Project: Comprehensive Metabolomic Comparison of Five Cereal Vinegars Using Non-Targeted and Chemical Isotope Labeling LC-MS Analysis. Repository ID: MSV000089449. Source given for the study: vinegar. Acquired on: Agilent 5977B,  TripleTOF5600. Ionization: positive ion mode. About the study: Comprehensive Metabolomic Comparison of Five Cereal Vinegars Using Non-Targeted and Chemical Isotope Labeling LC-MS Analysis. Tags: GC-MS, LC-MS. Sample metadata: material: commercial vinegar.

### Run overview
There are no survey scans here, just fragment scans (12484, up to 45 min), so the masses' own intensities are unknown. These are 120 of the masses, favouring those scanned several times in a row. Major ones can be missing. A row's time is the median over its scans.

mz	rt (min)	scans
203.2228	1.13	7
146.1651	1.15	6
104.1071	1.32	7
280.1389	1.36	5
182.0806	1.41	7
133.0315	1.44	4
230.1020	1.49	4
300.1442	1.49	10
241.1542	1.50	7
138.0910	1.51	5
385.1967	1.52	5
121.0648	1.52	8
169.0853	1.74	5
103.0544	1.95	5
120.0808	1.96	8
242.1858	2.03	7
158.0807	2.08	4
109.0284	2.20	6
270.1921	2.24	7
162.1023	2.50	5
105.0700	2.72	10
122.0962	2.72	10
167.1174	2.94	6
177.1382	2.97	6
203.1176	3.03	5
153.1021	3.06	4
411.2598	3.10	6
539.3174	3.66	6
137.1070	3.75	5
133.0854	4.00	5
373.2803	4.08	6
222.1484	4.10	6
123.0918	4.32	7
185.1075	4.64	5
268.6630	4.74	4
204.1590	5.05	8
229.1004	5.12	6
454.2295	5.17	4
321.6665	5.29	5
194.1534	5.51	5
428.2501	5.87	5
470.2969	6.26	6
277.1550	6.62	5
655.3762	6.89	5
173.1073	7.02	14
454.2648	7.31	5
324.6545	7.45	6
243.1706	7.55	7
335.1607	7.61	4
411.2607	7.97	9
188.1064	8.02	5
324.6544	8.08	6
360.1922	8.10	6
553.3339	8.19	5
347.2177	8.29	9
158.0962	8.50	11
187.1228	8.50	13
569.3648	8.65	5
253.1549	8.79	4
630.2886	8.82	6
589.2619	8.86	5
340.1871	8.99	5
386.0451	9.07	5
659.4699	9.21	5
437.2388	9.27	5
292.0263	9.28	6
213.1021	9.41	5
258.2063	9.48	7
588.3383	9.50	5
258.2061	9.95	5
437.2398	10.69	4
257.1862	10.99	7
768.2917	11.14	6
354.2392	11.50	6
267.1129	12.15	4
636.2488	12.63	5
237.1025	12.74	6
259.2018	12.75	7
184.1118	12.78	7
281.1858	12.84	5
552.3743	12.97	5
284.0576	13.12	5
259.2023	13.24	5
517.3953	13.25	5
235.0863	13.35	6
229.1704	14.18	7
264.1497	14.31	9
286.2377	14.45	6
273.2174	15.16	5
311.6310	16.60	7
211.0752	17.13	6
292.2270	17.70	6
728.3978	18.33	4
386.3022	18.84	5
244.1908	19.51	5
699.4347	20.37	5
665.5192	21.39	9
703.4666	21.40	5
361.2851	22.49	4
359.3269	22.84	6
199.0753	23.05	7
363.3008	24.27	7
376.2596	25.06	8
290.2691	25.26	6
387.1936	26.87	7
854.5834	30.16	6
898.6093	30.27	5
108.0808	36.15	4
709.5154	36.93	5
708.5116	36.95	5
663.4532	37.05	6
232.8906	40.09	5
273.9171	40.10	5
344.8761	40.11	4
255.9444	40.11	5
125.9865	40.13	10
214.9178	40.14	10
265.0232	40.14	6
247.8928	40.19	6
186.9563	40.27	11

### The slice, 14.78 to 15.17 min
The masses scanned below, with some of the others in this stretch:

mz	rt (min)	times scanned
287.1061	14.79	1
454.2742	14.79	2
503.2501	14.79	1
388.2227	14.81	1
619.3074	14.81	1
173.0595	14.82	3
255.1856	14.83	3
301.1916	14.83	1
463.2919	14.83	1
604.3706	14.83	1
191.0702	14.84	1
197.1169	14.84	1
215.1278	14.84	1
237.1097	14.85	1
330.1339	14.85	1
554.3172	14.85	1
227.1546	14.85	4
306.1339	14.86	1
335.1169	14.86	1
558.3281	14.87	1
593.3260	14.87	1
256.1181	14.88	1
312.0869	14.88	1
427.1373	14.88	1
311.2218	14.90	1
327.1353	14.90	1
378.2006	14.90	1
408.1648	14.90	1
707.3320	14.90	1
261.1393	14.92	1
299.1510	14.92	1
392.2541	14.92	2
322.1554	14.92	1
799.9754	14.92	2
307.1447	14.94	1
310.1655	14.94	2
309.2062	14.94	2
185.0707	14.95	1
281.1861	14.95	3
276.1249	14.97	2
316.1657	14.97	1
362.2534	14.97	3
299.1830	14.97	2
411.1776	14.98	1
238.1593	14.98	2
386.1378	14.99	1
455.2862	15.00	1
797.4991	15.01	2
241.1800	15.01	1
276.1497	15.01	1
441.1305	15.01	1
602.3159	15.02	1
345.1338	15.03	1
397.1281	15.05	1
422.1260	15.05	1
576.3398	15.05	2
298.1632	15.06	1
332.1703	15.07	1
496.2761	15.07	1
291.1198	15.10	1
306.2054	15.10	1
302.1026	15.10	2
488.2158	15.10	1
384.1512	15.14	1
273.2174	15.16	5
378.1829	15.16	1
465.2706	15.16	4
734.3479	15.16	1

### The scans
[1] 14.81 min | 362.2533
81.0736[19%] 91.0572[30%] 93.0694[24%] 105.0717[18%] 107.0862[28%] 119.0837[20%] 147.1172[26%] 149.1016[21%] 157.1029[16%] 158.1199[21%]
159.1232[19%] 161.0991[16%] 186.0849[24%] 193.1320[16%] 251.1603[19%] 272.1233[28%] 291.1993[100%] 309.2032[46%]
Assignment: Fragments with one fitting formula: 159.1232 C6H15N4O+, 147.1172 C11H15+, 107.0862 C8H11+, 93.0694 C7H9+. Formula: undetermined. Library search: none.

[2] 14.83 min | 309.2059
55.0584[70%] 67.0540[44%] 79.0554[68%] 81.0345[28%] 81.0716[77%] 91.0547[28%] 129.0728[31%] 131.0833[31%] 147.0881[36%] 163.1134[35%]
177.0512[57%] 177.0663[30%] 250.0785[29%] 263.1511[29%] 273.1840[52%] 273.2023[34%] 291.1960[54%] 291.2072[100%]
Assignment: Ion formula C18H29O4+; adduct and structure open. Much of the strong signal is not assigned to this ion.

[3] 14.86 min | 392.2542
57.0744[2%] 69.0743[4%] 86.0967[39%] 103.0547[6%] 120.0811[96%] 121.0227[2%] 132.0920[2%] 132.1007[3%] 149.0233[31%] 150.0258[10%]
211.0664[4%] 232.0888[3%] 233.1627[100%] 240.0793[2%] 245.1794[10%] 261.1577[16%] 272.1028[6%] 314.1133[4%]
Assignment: Tentatively Phe-Leu-Ile, CCC(C)C(NC(=O)C(CC(C)C)NC(=O)C(N)Cc1ccccc1)C(=O)O or a related isomer (C21H33N3O4, [M+H]+). Likely class: Polypeptides.
Assigned peaks: 149.0233 C8H5O3+ | 120.0811 C8H10N+ | 103.0547 C8H7+ | 86.0967 C5H12N+

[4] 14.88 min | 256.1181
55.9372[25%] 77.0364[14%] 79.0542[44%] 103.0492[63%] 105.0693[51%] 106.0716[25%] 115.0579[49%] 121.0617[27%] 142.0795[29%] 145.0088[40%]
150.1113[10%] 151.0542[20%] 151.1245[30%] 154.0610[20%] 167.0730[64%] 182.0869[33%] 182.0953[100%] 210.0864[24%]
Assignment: Fragments with one fitting formula: 79.0542 C6H7+. Formula: undetermined. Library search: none.

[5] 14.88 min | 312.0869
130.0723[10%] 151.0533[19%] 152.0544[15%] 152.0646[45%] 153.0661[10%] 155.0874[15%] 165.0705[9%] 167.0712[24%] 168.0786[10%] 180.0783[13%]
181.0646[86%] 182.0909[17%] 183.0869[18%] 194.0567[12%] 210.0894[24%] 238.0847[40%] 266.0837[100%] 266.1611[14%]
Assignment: Ion C17H14NO5+, likely [M+H]+ of C17H13NO5; structure open.

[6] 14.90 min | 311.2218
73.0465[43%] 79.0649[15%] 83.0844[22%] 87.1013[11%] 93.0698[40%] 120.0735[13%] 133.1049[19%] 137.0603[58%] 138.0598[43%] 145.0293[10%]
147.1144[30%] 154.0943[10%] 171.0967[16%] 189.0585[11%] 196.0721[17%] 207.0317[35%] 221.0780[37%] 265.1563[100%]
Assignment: Tentative composition C18H31O4+. Another ion of the same compound would help confirm this. Much of the strong signal is not assigned to this ion.

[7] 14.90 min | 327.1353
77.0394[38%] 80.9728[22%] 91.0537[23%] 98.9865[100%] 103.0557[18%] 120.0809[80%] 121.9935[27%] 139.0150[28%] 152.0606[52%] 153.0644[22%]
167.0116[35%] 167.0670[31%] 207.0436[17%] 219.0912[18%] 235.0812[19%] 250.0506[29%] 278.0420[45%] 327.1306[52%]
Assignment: Fragments with one fitting formula: 120.0809 C8H10N+, 91.0537 C7H7+, 77.0394 C6H5+. Commonly read as 120.0809 (phenylalanine immonium), 91.0537 (benzyl or tropylium), though other structures fit. Formula: undetermined. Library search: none.

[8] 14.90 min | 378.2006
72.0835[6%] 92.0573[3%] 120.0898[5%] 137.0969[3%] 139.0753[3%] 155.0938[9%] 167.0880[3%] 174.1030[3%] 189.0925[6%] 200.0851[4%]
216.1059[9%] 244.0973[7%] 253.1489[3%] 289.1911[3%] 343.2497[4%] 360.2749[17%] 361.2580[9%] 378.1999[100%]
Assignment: Tentative composition C17H29N3NaO5+. Another ion of the same compound would help confirm this.

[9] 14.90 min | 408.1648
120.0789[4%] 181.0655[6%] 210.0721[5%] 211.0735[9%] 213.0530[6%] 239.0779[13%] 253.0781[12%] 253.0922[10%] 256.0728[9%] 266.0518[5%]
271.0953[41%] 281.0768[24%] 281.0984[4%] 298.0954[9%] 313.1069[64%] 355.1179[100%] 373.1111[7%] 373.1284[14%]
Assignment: Ion C20H26NO8+, likely [M+NH4]+ of C20H22O8; structure open.
Assigned peaks: 373.1284 C20H21O7+ loss of H2O + NH3 | 355.1179 C20H19O6+ loss of 2 H2O + NH3 | 313.1069 C18H17O5+ | 271.0953 C16H15O4+ loss of C4H11NO4 | 253.0922 C9H17O8+ loss of C11H9N | 239.0779 C8H15O8+ loss of C12H11N | 181.0655 C13H9O+
Possible structures for C20H22O8 [M+NH4]+ (probability): COc1cc(CCC(=O)O)cc(-c2cc(CCC(=O)O)cc(OC)c2O)c1O (12%) | something else (88%)

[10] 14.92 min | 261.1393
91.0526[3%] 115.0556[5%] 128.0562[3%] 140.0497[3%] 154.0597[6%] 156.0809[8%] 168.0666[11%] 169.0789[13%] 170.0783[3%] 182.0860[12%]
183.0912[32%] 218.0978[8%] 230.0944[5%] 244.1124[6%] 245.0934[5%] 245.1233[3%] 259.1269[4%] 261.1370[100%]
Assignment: Ion C18H17N2+, likely [M+H]+ of C18H16N2; structure open.

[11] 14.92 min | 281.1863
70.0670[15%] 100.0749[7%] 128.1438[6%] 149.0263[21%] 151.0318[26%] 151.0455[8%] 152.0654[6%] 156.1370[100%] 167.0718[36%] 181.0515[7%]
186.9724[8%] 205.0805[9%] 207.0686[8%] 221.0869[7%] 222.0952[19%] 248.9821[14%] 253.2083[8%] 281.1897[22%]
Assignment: Ion C15H25N2O3+, likely [M+H]+ of C15H24N2O3; structure open.

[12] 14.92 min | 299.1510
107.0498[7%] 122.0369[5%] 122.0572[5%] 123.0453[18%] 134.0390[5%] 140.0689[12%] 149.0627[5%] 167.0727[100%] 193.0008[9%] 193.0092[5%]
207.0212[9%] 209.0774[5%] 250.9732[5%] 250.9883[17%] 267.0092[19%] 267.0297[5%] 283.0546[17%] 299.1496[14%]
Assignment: Fragments with one fitting formula: 123.0453 C7H7O2+, 107.0498 C7H7O+. Formula: undetermined. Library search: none.

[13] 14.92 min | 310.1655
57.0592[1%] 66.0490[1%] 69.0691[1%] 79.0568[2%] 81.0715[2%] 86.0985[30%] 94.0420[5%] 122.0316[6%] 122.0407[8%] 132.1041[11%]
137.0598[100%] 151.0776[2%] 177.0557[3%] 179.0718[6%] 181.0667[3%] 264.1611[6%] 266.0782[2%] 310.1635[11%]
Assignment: Candidate ion formulas, none certain: C16H24NO5+, score 0.77. Top candidate: [M+H]+ of C16H23NO5. If C16H24NO5+: assigned product ions: 264.1611 C15H22NO3+, 137.0598 C8H9O2+. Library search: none.

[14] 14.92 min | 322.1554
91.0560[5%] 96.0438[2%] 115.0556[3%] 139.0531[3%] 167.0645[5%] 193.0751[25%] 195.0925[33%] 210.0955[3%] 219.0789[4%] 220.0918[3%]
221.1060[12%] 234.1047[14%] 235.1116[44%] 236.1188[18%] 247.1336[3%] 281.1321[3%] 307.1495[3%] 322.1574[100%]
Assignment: Ion C16H21FN3O3+; neutral C16H20FN3O3, RDBE 8; structure open.
Assigned peaks: 322.1574 C16H21FN3O3+ precursor | 247.1336 C15H19O3+ loss of CH2FN3 | 234.1047 C12H13FN3O+ loss of C4H8O2 | 221.1060 C15H13N2+ | 193.0751 C13H9N2+ | 139.0531 C11H7+ loss of C5H14FN3O3 | 115.0556 C6H8FO+ | 96.0438 C5H6NO+ | 91.0560 C4H8FO+

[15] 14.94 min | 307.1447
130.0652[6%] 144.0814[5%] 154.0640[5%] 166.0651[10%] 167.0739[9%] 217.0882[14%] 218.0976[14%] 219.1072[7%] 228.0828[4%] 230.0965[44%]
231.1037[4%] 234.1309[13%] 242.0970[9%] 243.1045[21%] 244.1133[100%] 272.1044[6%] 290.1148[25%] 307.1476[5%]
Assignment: Ion C19H19N2O2+, likely [M+H]+ of C19H18N2O2; structure open.
Assigned peaks: 307.1476 C19H19N2O2+ precursor | 244.1133 C18H14N+ loss of CH5NO2 | 243.1045 C18H13N+• | 242.0970 C18H12N+ | 230.0965 C17H12N+ loss of C2H7NO2 | 218.0976 C16H12N+ loss of C3H7NO2 | 217.0882 C16H11N+• | 166.0651 C12H8N+ loss of C7H11NO2 | 154.0640 C11H8N+ loss of C8H11NO2 | 144.0814 C10H10N+ loss of C9H9NO2 | 130.0652 C9H8N+ loss of C10H11NO2
Possible structures for C19H18N2O2 [M+H]+ (probability): O=C(O)C1Cc2c([nH]c3ccccc23)C(Cc2ccccc2)N1 (21%) | CC1(c2ccccc2)NC(C(=O)O)Cc2c1[nH]c1ccccc21 (3%) | something else (76%)

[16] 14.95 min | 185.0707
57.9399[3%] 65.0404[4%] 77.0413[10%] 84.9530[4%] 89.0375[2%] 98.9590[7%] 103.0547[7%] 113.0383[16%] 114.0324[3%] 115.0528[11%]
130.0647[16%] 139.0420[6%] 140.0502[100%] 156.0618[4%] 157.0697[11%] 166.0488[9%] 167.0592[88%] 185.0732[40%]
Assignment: Ion C11H9N2O+, likely [M+H]+ of C11H8N2O; structure open.
Assigned peaks: 167.0592 C11H7N2+ loss of H2O | 140.0502 C10H6N+ loss of CH3NO | 130.0647 C9H8N+ loss of C2HNO | 113.0383 C9H5+ loss of C2H4N2O | 103.0547 C8H7+ loss of C3H2N2O
Possible structures for C11H8N2O [M+H]+ (probability): Oc1nccc2c1[nH]c1ccccc12 (5%) | 2,9-dihydropyrido[3,4-b]indol-3-one, O=c1cc2c(c[nH]1)[nH]c1ccccc12 (4%) | 2,5-dihydropyrido[4,3-b]indol-1-one, O=c1[nH]ccc2[nH]c3ccccc3c12 (3%) | something else (88%)

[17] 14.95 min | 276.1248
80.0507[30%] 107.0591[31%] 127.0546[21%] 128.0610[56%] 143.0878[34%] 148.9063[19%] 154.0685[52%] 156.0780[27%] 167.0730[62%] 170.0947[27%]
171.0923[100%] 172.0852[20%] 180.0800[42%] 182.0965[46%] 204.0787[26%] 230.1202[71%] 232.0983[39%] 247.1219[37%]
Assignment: Tentative composition C15H18NO4+. This scan alone may not settle the call.

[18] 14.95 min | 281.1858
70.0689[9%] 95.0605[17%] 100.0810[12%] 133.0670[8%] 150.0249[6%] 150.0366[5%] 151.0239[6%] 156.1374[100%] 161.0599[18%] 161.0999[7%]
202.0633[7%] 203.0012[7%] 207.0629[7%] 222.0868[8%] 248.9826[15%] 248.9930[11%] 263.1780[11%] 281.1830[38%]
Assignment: Ion C15H25N2O3+, likely [M+H]+ of C15H24N2O3; structure open.
Assigned peaks: 281.1830 C15H25N2O3+ precursor | 156.1374 C9H18NO+ loss of C6H7NO2 | 95.0605 C5H7N2+ loss of C10H18O3

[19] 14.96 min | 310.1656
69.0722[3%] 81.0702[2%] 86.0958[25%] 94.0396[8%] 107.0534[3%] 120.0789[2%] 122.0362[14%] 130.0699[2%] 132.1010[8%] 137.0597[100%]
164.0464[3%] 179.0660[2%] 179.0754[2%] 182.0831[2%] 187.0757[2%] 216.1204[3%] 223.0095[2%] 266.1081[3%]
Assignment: Tentative composition C16H24NO5+.
Assigned peaks: 137.0597 C8H9O2+ loss of C8H15NO3 | 132.1010 C6H14NO2+ loss of C10H10O3 | 122.0362 C7H6O2+• | 86.0958 C5H12N+

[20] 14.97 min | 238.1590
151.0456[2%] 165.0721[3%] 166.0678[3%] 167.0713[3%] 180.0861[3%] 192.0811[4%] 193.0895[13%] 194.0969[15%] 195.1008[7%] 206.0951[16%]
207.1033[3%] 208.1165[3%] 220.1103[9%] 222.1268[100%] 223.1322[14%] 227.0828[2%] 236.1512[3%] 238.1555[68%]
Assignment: Candidate ion formulas, none certain: C17H20N+, score 0.94. Top candidate: [M+H]+ of C17H19N. If C17H20N+: assigned product ions: 222.1268 C16H16N+, 194.0969 C14H12N+. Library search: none.

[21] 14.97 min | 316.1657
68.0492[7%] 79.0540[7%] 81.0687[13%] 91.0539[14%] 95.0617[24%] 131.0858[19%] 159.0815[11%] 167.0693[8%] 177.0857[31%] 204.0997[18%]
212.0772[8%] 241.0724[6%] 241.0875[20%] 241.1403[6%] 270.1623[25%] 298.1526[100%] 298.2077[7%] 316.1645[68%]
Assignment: Mass differences fit CH2O2 to 270.1623. Fragments with one fitting formula: 131.0858 C10H11+, 91.0539 C7H7+, 79.0540 C6H7+, 68.0492 C4H6N+. Formula: undetermined. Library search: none.

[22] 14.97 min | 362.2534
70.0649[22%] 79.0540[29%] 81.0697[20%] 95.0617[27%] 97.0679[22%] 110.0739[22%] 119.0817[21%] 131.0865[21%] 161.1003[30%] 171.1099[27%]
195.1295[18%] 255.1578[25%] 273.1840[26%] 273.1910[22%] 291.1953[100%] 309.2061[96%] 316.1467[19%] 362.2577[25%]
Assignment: Tentative composition C18H36NO6+.

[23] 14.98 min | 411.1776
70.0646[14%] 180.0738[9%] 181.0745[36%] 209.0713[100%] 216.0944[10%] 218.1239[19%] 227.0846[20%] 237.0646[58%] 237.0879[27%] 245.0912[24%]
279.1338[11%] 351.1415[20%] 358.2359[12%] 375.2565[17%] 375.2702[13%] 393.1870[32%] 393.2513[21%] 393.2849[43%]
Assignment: Tentative composition C20H23N6O4+.
Assigned peaks: 245.0912 C13H13N2O3+ loss of C7H10N4O | 218.1239 C7H16N5O3+ loss of C13H7NO | 209.0713 C13H9N2O+ | 181.0745 C9H11NO3+• | 70.0646 C4H8N+
Possible structures for C20H22N6O4 [M+H]+ (probability): Cc1ccc2nc3ccc(C(=O)NC(CCCNC(=N)N)C(=O)O)cn3c(=O)c2c1 (in silico) (11%) | something else (89%)

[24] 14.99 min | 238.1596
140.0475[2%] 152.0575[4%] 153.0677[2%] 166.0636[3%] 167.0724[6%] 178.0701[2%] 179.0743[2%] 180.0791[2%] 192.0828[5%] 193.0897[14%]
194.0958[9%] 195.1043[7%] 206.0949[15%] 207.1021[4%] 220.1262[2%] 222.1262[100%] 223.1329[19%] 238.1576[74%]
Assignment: Ion C17H20N+, likely [M+H]+ of C17H19N; structure open.
Assigned peaks: 238.1576 C17H20N+ precursor | 222.1262 C16H16N+ loss of CH4 | 194.0958 C14H12N+ loss of C3H8

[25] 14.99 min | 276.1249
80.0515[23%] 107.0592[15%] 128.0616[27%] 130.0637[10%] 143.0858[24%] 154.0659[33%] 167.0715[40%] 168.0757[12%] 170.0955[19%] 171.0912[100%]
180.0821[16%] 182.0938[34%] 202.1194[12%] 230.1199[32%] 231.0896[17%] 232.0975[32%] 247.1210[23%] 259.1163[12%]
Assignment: Tentative composition C15H18NO4+. This scan alone may not settle the call.
Assigned peaks: 247.1210 C14H17NO3+• | 232.0975 C13H14NO3+ loss of C2H4O | 231.0896 C13H13NO3+• | 182.0938 C10H14O3+• | 180.0821 C13H10N+ | 170.0955 C12H12N+ loss of C3H6O4 | 167.0715 C9H11O3+ loss of C6H7NO | 154.0659 C11H8N+ loss of C4H10O4 | 143.0858 C11H11+ loss of C4H7NO4 | 128.0616 C10H8+•

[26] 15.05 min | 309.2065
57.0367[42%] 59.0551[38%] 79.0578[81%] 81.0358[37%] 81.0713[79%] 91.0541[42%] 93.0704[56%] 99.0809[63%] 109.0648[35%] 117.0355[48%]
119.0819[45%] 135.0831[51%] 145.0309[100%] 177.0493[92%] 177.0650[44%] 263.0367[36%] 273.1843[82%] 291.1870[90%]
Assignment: Tentative composition C18H29O4+. Much of the strong signal is not assigned to this ion.

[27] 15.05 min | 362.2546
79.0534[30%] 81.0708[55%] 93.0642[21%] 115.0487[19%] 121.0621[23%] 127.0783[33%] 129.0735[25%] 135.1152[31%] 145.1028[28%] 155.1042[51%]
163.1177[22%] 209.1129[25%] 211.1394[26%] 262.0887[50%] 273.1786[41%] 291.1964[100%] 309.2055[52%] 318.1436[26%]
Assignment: Ion C18H36NO6+, likely [M+NH4]+ of C18H32O6; structure open. Much of the strong signal is not assigned to this ion.

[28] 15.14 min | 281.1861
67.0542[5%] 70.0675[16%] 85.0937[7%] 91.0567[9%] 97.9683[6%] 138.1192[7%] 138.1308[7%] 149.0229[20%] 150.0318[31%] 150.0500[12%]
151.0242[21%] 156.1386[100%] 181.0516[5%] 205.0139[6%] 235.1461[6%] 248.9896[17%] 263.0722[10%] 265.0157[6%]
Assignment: Ion C15H25N2O3+, likely [M+H]+ of C15H24N2O3; structure open.
Assigned peaks: 156.1386 C9H18NO+ loss of C6H7NO2 | 150.0318 C8H6O3+• | 149.0229 C8H5O3+ | 67.0542 C5H7+

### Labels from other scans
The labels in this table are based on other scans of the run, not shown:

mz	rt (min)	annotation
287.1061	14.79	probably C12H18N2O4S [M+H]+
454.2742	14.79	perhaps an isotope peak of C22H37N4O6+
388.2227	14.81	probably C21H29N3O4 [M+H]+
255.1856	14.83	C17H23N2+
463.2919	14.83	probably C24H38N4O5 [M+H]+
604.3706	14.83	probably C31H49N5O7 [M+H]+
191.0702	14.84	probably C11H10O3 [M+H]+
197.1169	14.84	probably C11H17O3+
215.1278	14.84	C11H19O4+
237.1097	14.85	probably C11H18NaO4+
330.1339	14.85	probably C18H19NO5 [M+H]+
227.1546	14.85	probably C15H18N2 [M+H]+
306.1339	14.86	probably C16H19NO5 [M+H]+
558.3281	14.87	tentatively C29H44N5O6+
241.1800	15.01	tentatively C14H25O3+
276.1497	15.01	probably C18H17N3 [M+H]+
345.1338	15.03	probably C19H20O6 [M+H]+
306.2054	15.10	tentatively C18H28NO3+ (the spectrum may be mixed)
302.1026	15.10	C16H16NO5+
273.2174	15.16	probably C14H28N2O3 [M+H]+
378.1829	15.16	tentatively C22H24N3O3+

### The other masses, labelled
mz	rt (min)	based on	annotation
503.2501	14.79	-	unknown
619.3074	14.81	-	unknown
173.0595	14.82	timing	probably [M+H-H2O]+ of the molecule that gives 191.0702 (C11H10O3)
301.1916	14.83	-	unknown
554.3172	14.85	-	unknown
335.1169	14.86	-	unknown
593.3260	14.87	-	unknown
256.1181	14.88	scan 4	unknown
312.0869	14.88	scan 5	probably C17H13NO5 [M+H]+
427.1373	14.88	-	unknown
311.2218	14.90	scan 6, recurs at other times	tentatively C18H31O4+ (the spectrum may be mixed) (perhaps background, or a peak's tail)
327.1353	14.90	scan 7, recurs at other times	unknown (perhaps background, or a peak's tail)
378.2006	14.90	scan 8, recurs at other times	tentatively C17H29N3NaO5+ (perhaps background, or a peak's tail)
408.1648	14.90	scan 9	probably C20H22O8 [M+NH4]+
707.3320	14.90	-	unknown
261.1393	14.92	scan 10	probably C18H16N2 [M+H]+
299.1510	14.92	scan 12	unknown
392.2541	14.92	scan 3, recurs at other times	tentatively Phe-Leu-Ile or an isomer, C21H33N3O4 [M+H]+ (perhaps background, or a peak's tail)
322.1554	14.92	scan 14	C16H21FN3O3+
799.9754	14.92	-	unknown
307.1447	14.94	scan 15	probably C19H18N2O2 [M+H]+
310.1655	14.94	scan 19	tentatively C16H24NO5+
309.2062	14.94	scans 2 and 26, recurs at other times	probably C18H29O4+ (the spectrum may be mixed) (perhaps background, or a peak's tail)
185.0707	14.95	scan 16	probably C11H8N2O [M+H]+
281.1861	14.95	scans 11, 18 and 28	probably C15H24N2O3 [M+H]+
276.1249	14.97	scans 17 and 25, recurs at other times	tentatively C15H18NO4+ (perhaps background, or a peak's tail)
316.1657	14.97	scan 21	unknown
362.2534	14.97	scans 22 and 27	probably C18H32O6 [M+NH4]+ (the spectrum may be mixed)
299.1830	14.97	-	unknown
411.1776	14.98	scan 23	tentatively C20H23N6O4+
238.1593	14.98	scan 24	probably C17H19N [M+H]+
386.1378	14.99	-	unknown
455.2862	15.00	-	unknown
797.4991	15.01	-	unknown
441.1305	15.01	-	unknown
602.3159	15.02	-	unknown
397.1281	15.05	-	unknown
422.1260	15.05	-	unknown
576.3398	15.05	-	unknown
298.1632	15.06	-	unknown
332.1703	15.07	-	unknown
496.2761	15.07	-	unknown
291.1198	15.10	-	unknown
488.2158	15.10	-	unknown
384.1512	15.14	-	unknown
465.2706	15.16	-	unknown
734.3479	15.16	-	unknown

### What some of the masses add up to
- At 14.84 min, 2 masses probably come from one molecule, C11H10O3: 191.0702 [M+H]+ and 173.0595 [M+H-H2O]+.